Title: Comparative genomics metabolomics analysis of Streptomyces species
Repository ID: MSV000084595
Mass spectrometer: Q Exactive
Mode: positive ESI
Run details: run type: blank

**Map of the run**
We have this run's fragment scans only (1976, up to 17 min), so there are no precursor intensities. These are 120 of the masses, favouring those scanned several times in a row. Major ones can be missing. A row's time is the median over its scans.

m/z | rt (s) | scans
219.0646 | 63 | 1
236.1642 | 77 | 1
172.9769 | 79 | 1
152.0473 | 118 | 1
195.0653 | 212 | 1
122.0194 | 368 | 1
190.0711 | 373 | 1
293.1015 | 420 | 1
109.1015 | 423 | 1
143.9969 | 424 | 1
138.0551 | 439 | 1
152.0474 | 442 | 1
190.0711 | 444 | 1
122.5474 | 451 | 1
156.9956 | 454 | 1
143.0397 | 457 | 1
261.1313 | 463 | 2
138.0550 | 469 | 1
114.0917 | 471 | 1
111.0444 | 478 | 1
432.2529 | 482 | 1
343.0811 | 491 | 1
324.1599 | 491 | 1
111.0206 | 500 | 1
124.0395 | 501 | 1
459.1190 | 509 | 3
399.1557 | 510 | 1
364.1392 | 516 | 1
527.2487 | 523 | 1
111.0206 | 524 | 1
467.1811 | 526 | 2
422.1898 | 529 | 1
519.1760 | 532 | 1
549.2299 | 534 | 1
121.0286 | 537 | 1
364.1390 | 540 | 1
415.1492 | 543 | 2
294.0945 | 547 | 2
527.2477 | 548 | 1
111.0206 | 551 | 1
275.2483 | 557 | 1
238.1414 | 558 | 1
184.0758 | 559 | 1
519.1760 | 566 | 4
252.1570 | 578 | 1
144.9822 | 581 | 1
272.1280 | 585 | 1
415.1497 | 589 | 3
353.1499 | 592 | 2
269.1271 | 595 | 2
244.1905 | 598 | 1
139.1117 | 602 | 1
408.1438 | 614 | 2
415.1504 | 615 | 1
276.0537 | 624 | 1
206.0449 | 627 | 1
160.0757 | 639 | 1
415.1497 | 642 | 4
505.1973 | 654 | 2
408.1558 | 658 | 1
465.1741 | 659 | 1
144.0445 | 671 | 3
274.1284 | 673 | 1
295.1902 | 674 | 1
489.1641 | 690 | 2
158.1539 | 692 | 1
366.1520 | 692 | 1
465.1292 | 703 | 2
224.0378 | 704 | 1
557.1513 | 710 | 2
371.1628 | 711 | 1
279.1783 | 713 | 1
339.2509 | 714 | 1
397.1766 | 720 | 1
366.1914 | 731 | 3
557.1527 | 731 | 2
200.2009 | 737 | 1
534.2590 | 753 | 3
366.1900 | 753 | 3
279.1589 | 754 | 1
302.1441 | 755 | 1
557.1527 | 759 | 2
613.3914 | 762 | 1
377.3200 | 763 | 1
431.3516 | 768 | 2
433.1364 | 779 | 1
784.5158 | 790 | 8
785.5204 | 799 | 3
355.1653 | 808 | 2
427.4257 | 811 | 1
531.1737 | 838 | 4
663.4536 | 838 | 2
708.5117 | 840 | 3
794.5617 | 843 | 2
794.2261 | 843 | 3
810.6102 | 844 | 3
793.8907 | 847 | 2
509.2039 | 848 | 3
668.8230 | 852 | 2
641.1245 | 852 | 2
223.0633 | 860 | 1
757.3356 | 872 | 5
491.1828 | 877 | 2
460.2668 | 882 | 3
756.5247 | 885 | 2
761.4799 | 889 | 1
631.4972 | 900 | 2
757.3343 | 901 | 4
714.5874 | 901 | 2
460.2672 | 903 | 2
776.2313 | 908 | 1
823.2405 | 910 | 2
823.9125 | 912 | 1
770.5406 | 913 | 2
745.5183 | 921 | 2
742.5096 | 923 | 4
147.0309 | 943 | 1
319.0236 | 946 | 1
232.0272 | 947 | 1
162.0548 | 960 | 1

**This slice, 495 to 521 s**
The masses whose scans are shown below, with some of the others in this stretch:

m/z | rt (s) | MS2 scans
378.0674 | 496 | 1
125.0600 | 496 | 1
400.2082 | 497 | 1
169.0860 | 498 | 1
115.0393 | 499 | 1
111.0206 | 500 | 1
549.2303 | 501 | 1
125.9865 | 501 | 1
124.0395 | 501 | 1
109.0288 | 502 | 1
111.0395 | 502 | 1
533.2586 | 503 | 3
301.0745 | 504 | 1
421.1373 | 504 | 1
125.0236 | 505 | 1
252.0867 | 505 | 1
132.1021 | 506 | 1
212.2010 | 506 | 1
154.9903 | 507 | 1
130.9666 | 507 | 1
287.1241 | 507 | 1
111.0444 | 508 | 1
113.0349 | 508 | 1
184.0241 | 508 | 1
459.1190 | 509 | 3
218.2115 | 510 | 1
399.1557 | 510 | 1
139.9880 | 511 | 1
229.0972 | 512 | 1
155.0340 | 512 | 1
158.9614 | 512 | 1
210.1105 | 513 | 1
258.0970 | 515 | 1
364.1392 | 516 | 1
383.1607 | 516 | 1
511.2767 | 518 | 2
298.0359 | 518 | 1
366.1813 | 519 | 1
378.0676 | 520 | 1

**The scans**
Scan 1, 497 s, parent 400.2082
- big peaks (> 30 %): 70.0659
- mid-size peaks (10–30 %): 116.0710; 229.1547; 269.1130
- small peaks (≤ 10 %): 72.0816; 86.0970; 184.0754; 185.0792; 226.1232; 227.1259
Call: Likely formula C18H29N3O7 ([M+H]+, ion C18H30N3O7+). Class: Carboxylic acids and derivatives.
Assigned peaks:
269.1130 C12H17N2O5+ loss of C6H13NO2
229.1547 C11H21N2O3+ loss of C7H9NO4
116.0710 C5H10NO2+
86.0970 C5H12N+
70.0659 C4H8N+

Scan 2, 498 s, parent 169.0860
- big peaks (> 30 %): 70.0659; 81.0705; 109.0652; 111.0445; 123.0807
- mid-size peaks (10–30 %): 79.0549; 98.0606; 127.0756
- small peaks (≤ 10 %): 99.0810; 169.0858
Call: Neutral losses: C2H2O to 127.0756, CH2O2 to 123.0807, C2H4O2 to 109.0652. By mass alone: 127.0756 C7H11O2+, 123.0807 C8H11O+, 111.0445 C6H7O2+, 109.0652 C7H9O+, 99.0810 C6H11O+, 98.0606 C5H8NO+, 81.0705 C6H9+, 79.0549 C6H7+.

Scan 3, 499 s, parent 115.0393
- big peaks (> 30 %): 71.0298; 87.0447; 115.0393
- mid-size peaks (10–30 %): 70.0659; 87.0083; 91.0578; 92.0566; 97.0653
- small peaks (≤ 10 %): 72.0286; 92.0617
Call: Neutral losses: CO to 87.0447, C2H4 to 87.0083. By mass alone: 87.0447 C4H7O2+, 87.0083 C3H3O3+.

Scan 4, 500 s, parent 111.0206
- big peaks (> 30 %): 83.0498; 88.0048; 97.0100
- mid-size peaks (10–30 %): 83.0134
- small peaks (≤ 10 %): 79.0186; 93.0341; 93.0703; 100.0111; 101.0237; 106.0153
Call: By mass alone: 83.0134 C4H3O2+.

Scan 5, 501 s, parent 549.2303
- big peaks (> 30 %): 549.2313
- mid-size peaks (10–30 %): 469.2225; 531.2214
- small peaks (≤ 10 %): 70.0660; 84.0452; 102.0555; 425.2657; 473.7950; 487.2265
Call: Neutral losses: H2O to 531.2214. By mass alone: 102.0555 C4H8NO2+.

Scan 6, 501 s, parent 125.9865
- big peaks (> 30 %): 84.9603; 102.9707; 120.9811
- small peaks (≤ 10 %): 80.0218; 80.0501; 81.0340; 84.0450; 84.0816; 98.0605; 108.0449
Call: Probably not a sample metabolite as such: calcium adduct ion, CaC3H4NO2+.

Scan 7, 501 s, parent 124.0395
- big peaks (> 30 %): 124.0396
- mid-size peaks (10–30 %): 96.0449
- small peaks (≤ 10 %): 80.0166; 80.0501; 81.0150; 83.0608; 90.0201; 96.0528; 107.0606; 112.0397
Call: Likely formula C6H5NO2 ([M+H]+, ion C6H6NO2+). Class: Pyridines and derivatives.
Assigned peaks:
124.0396 C6H6NO2+ (precursor)
96.0449 C5H6NO+ loss of CO
80.0501 C5H6N+ loss of CO2
Structure candidates for C6H5NO2 [M+H]+, most likely first:
nicotinic acid, O=C(O)c1cccnc1 (0.18)
Isonicotinic acid, O=C(O)c1ccncc1 (0.06)
something else (0.76)

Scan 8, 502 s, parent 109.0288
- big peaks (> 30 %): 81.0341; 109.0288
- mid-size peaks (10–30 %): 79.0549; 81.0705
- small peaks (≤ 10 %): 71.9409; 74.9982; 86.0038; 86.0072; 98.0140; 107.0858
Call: Ion formula probably C6H5O2+. Another ion of the same compound would help confirm this.
Assigned peaks:
109.0288 C6H5O2+ (precursor)
81.0341 C5H5O+ loss of CO

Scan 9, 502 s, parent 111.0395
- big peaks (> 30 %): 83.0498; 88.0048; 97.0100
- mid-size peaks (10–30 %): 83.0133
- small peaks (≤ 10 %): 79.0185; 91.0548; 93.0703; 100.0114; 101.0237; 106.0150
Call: No confident match or formula.

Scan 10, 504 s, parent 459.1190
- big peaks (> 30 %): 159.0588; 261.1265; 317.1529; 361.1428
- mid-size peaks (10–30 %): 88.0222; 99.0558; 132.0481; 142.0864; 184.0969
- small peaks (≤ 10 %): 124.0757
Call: Likely formula C15H27N2O10PS ([M+H]+, ion C15H28N2O10PS+). Class: Carboxylic acids and derivatives.
Assigned peaks:
361.1428 C15H25N2O6S+ loss of H3PO4
317.1529 C14H25N2O4S+ loss of CH3O6P
261.1265 C12H22O4P+ loss of C3H6N2O6S
184.0969 C9H14NO3+
159.0588 C6H11N2OS+
142.0864 C7H12NO2+
132.0481 C5H10NOS+
124.0757 C7H10NO+
99.0558 C4H7N2O+
88.0222 C3H6NS+
Structure candidates for C15H27N2O10PS [M+H]+, most likely first:
CC(C(=O)O)C(=O)SCCNC(=O)CCNC(=O)C(O)C(C)(C)COP(=O)(O)O (0.13)
something else (0.87)

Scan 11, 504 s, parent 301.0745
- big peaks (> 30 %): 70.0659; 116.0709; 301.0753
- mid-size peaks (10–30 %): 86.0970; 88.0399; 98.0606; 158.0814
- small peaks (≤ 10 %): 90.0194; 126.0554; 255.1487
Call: By mass alone: 98.0606 C5H8NO+, 88.0399 C3H6NO2+, 86.0970 C5H12N+.

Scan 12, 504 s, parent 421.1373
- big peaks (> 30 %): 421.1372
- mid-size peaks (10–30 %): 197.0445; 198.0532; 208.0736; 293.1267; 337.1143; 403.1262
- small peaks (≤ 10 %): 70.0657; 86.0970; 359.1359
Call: Ion formula probably C21H22N2NaO6+.
Assigned peaks:
421.1372 C21H22N2NaO6+ (precursor)
403.1262 C21H20N2NaO5+ loss of H2O
293.1267 C16H18N2NaO2+ loss of C5H4O4
208.0736 C12H11NNaO+
198.0532 C10H9NNaO2+
197.0445 C9H9O5+
86.0970 C5H12N+
70.0657 C4H8N+

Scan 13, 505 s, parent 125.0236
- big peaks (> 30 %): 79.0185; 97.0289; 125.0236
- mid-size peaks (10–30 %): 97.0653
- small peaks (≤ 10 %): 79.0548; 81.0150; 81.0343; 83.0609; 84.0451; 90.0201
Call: Ion formula probably C6H5O3+.
Assigned peaks:
125.0236 C6H5O3+ (precursor)
97.0289 C5H5O2+ loss of CO
79.0185 C5H3O+ loss of CH2O2
Structure candidates, most likely first:
O=C1C=CC(O)=CC1=O as [M+H]+ (in silico) (0.08)
2,5-Furandicarboxaldehyde, O=Cc1ccc(C=O)o1 as [M+H]+ (0.06)
cis,cis-muconic acid, O=C(O)C=CC=CC(=O)O as [M+H-H2O]+ (0.05)
2-(5-oxofuran-2-ylidene)acetaldehyde, O=CC=C1C=CC(=O)O1 as [M+H]+ (0.03)
something else (0.78)

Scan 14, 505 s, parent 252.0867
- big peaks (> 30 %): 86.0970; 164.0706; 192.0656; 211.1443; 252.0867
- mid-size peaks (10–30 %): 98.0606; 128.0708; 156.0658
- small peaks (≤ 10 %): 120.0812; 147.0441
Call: Likely formula C12H13NO5 ([M+H]+, ion C12H14NO5+).
Assigned peaks:
252.0867 C12H14NO5+ (precursor)
192.0656 C10H10NO3+ loss of C2H4O2
164.0706 C9H10NO2+ loss of C3H4O3
156.0658 C7H10NO3+ loss of C5H4O2
147.0441 C9H7O2+ loss of C3H7NO3
128.0708 C6H10NO2+ loss of C6H4O3
120.0812 C8H10N+ loss of C4H4O5
98.0606 C5H8NO+ loss of C7H6O4
Structure candidates for C12H13NO5 [M+H]+, most likely first:
COC(=O)C1CCC(=O)N1CC(=O)c1ccco1 (0.31)
something else (0.69)

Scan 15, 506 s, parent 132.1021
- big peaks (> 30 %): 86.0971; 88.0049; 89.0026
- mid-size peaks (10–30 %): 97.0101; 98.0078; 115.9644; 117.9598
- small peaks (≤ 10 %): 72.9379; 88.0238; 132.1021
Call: Likely formula C6H13NO2 ([M+H]+, ion C6H14NO2+). Some main peaks are unassigned, so the spectrum may be mixed.

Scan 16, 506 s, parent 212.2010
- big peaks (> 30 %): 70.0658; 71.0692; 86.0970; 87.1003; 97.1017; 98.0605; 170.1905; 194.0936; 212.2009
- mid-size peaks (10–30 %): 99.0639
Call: Likely formula C13H25NO ([M+H]+, ion C13H26NO+).
Assigned peaks:
212.2009 C13H26NO+ (precursor)
170.1905 C11H24N+ loss of C2H2O
98.0605 C5H8NO+ loss of C8H18
97.1017 C7H13+ loss of C6H13NO
86.0970 C5H12N+ loss of C8H14O
70.0658 C4H8N+ loss of C9H18O
Structure candidates for C13H25NO [M+H]+, most likely first:
N-undec-10-enylacetamide, C=CCCCCCCCCCNC(C)=O (0.30)
something else (0.70)

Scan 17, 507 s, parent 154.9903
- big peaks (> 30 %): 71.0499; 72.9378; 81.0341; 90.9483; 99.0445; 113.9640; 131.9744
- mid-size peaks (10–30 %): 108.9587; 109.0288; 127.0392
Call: Reads as inorganic or metal-containing ion. This scan alone may not settle the call.

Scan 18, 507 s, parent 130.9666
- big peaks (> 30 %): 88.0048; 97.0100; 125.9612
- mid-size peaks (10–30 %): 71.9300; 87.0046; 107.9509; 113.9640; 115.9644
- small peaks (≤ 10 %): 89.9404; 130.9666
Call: Probably not a sample metabolite as such: iron adduct ion, FeC2H5NO2+. This scan alone may not settle the call.

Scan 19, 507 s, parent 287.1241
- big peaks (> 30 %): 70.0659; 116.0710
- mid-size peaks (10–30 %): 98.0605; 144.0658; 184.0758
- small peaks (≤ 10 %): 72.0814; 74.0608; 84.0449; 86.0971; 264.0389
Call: Ion formula probably C12H19N2O6+.
Assigned peaks:
144.0658 C6H10NO3+ loss of C6H9NO3
116.0710 C5H10NO2+ loss of C7H9NO4
98.0605 C5H8NO+ loss of C7H11NO5
86.0971 C5H12N+
70.0659 C4H8N+

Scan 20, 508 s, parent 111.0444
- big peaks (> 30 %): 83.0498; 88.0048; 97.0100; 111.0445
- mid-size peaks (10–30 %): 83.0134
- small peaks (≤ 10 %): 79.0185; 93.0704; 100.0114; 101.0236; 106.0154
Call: Ion formula probably C6H7O2+. Some main peaks are unassigned, so the spectrum may be mixed.

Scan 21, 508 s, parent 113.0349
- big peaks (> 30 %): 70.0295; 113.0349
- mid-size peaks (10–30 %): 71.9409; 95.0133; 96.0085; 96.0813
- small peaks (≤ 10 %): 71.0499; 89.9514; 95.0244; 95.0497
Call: Likely Uracil, O=c1cc[nH]c(=O)[nH]1 (C4H4N2O2, [M+H]+).
Assigned peaks:
113.0349 C4H5N2O2+ (precursor)
96.0085 C4H2NO2+ loss of NH3
95.0244 C4H3N2O+ loss of H2O
70.0295 C3H4NO+ loss of HNCO
Structure candidates for C4H4N2O2 [M+H]+, most likely first:
Uracil, O=c1cc[nH]c(=O)[nH]1 (0.82)
something else (0.18)

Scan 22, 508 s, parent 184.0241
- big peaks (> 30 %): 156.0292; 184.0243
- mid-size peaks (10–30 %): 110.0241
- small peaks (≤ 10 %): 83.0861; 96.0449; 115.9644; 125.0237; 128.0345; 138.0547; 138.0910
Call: Ion formula probably C7H6NO5+. The call may need more than this one scan.
Assigned peaks:
184.0243 C7H6NO5+ (precursor)
156.0292 C6H6NO4+ loss of CO
128.0345 C5H6NO3+ loss of C2O2
125.0237 C6H5O3+ loss of CHNO2
110.0241 C5H4NO2+ loss of C2H2O3
Structure candidates for C7H5NO5 [M+H]+, most likely first:
Chelidamic acid, O=C(O)c1cc(=O)cc(C(=O)O)[nH]1 (0.17)
6-formyloxy-4-oxo-1H-pyridine-2-carboxylic acid, O=COc1cc(=O)cc(C(=O)O)[nH]1 (0.03)
Enaminomycin A, NC1=C(C(=O)O)C(=O)C2OC2C1=O (0.03)
something else (0.77)

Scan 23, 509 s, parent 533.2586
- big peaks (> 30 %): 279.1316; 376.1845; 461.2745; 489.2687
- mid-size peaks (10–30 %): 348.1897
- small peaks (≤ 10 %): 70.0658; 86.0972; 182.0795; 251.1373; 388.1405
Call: Likely formula C24H38N4O8 ([M+Na]+, ion C24H38N4NaO8+). Another ion of the same compound would help confirm this.
Assigned peaks:
489.2687 C23H38N4NaO6+ loss of CO2
461.2745 C22H38N4NaO5+ loss of C2O3
376.1845 C17H27N3NaO5+ loss of C7H11NO3
348.1897 C16H27N3NaO4+ loss of C8H11NO4
251.1373 C11H20N2NaO3+
182.0795 C7H13NNaO3+
86.0972 C5H12N+
70.0658 C4H8N+

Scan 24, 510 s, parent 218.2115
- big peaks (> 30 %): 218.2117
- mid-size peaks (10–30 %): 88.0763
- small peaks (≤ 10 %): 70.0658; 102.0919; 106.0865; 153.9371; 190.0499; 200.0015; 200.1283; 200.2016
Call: Composition C12H28NO2+; not identified further. This scan alone may not settle the call.

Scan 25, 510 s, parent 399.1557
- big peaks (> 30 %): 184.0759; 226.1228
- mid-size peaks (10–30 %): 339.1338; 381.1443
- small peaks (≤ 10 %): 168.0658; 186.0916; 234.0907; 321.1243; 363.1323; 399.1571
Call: Tentative formulas, best first: C21H23N2O6+ 0.53. If right, neutral C21H22N2O6, [M+H]+. Assuming C21H23N2O6+: assigned ions: 381.1443 C21H21N2O5+, 339.1338 C19H19N2O4+, 321.1243 C19H17N2O3+, 226.1228 C15H16NO+, 186.0916 C12H12NO+, 184.0759 C12H10NO+, 168.0658 C8H10NO3+.

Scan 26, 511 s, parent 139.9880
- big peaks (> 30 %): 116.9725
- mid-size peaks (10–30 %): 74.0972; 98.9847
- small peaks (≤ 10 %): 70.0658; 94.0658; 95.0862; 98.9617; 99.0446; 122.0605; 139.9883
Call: Reads as inorganic or metal-containing ion.

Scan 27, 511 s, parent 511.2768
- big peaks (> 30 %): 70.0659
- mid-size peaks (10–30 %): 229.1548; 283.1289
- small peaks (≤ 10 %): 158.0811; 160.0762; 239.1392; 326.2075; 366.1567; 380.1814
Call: Likely formula C24H38N4O8 ([M+H]+, ion C24H39N4O8+).
Assigned peaks:
326.2075 C16H28N3O4+ loss of C8H11NO4
283.1289 C13H19N2O5+
229.1548 C11H21N2O3+
70.0659 C4H8N+

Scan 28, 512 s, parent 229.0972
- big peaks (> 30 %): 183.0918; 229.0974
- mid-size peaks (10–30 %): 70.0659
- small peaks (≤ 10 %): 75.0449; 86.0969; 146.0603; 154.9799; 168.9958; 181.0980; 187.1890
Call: Ion formula probably C13H13N2O2+.
Assigned peaks:
229.0974 C13H13N2O2+ (precursor)
183.0918 C12H11N2+ loss of CH2O2
75.0449 C3H7O2+ loss of C10H6N2
70.0659 C4H8N+ loss of C9H5NO2
Structure candidates for C13H12N2O2 [M+H]+, most likely first:
CC1=NC(C(=O)O)Cc2c1[nH]c1ccccc21 (0.16)
something else (0.84)

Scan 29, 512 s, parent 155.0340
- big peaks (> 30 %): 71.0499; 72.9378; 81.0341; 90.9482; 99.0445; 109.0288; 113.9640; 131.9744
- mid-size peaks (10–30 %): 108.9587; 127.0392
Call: Composition C7H7O4+; not identified further. This scan alone may not settle the call. Some main peaks are unassigned, so the spectrum may be mixed.

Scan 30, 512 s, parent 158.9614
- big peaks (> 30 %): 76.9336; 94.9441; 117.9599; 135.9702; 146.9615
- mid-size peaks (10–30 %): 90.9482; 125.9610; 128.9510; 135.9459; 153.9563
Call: Reads as salt cluster ion.

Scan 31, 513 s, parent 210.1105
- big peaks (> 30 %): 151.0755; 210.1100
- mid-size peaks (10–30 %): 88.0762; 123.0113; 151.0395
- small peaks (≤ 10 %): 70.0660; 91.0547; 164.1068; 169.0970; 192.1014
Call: Neutral losses: H2O to 192.1014. By mass alone: 88.0762 C4H10NO+.

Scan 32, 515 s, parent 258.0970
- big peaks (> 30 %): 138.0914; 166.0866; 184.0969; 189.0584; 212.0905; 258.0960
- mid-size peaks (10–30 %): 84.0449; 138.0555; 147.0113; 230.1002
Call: Neutral losses: C2H2O3 to 184.0969. By mass alone: 138.0914 C8H12NO+, 138.0555 C7H8NO2+, 84.0449 C4H6NO+. Commonly read as 84.0449 (glutamate or glutamine fragment), though other structures fit.

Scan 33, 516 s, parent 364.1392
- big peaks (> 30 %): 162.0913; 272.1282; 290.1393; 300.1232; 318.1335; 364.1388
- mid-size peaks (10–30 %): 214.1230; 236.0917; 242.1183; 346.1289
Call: Likely formula C18H21NO7 ([M+H]+, ion C18H22NO7+).
Assigned peaks:
364.1388 C18H22NO7+ (precursor)
346.1289 C18H20NO6+ loss of H2O
318.1335 C17H20NO5+ loss of CH2O2
300.1232 C17H18NO4+ loss of CH2O2 + H2O
290.1393 C16H20NO4+ loss of C2H2O3
272.1282 C16H18NO3+ loss of C2H4O4
242.1183 C15H16NO2+ loss of C3H6O5
236.0917 C12H14NO4+ loss of C6H8O3
214.1230 C14H16NO+ loss of C4H6O6
162.0913 C10H12NO+

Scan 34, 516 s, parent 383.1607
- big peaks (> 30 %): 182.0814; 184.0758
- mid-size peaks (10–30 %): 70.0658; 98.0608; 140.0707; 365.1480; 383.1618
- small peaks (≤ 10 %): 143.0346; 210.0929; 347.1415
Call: By mass alone: 143.0346 C6H7O4+, 140.0707 C7H10NO2+, 98.0608 C5H8NO+, 70.0658 C4H8N+. Commonly read as 70.0658 (proline immonium), though other structures fit.

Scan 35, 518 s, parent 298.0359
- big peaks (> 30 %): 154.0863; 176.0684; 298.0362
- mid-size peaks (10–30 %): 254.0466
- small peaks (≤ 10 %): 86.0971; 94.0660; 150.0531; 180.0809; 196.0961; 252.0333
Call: Tentative formulas, best first: C10H13NNaO6S+ 0.18. Neutral losses: CO2 to 254.0466. By mass alone: 86.0971 C5H12N+.

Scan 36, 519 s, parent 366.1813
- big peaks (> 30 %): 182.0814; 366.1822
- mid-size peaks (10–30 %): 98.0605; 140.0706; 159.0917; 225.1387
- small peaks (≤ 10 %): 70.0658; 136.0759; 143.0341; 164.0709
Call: Best formula C21H23N3O3 as [M+H]+; not identified further.
Assigned peaks:
366.1822 C21H24N3O3+ (precursor)
225.1387 C15H17N2+ loss of C6H7NO3
182.0814 C9H12NO3+ loss of C12H12N2
164.0709 C9H10NO2+
159.0917 C10H11N2+
140.0706 C7H10NO2+
136.0759 C8H10NO+
98.0605 C5H8NO+
70.0658 C4H8N+

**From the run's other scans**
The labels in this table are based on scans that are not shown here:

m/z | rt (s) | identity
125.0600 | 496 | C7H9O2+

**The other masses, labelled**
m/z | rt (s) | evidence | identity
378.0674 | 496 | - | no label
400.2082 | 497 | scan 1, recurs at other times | probably C18H29N3O7 [M+H]+ (perhaps background, or a peak's tail)
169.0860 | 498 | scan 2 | no label
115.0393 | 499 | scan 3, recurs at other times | no label (perhaps background, or a peak's tail)
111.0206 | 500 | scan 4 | no label
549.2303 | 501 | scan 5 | no label
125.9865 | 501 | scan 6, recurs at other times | probably a calcium adduct ion (perhaps background, or a peak's tail)
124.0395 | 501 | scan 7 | probably C6H5NO2 [M+H]+
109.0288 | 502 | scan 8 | tentatively C6H5O2+
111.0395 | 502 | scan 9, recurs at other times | no label (perhaps background, or a peak's tail)
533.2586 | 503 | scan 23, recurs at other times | probably C24H38N4O8 [M+Na]+ (perhaps background, or a peak's tail)
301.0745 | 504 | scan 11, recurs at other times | no label (perhaps background, or a peak's tail)
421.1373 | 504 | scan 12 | tentatively C21H22N2NaO6+
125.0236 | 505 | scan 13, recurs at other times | tentatively C6H5O3+ (perhaps background, or a peak's tail)
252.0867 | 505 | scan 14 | probably C12H13NO5 [M+H]+
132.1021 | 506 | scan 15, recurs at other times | probably C6H13NO2 [M+H]+ (the spectrum may be mixed) (perhaps background, or a peak's tail)
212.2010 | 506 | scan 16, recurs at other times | probably C13H25NO [M+H]+ (perhaps background, or a peak's tail)
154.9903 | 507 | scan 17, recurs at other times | probably an inorganic or metal-containing ion (perhaps background, or a peak's tail)
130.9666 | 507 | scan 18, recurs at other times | probably an iron adduct ion (perhaps background, or a peak's tail)
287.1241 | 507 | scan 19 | tentatively C12H19N2O6+
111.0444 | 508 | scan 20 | tentatively C6H7O2+ (the spectrum may be mixed)
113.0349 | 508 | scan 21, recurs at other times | likely Uracil, C4H4N2O2 [M+H]+ (perhaps background, or a peak's tail)
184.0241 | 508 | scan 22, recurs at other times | tentatively C7H6NO5+ (perhaps background, or a peak's tail)
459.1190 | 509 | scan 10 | probably C15H27N2O10PS [M+H]+
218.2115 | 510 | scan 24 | probably C12H28NO2+
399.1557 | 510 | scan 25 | no label
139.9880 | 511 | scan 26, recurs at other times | probably an inorganic or metal-containing ion (perhaps background, or a peak's tail)
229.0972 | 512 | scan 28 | tentatively C13H13N2O2+
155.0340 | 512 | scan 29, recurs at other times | probably C7H7O4+ (the spectrum may be mixed) (perhaps background, or a peak's tail)
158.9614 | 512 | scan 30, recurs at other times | probably a salt cluster ion (perhaps background, or a peak's tail)
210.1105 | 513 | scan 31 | no label
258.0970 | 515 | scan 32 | no label
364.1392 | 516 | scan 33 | probably C18H21NO7 [M+H]+
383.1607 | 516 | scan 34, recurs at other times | no label (perhaps background, or a peak's tail)
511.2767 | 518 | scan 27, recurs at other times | probably C24H38N4O8 [M+H]+ (perhaps background, or a peak's tail)
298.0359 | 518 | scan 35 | no label
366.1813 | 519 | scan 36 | probably C21H23N3O3 [M+H]+
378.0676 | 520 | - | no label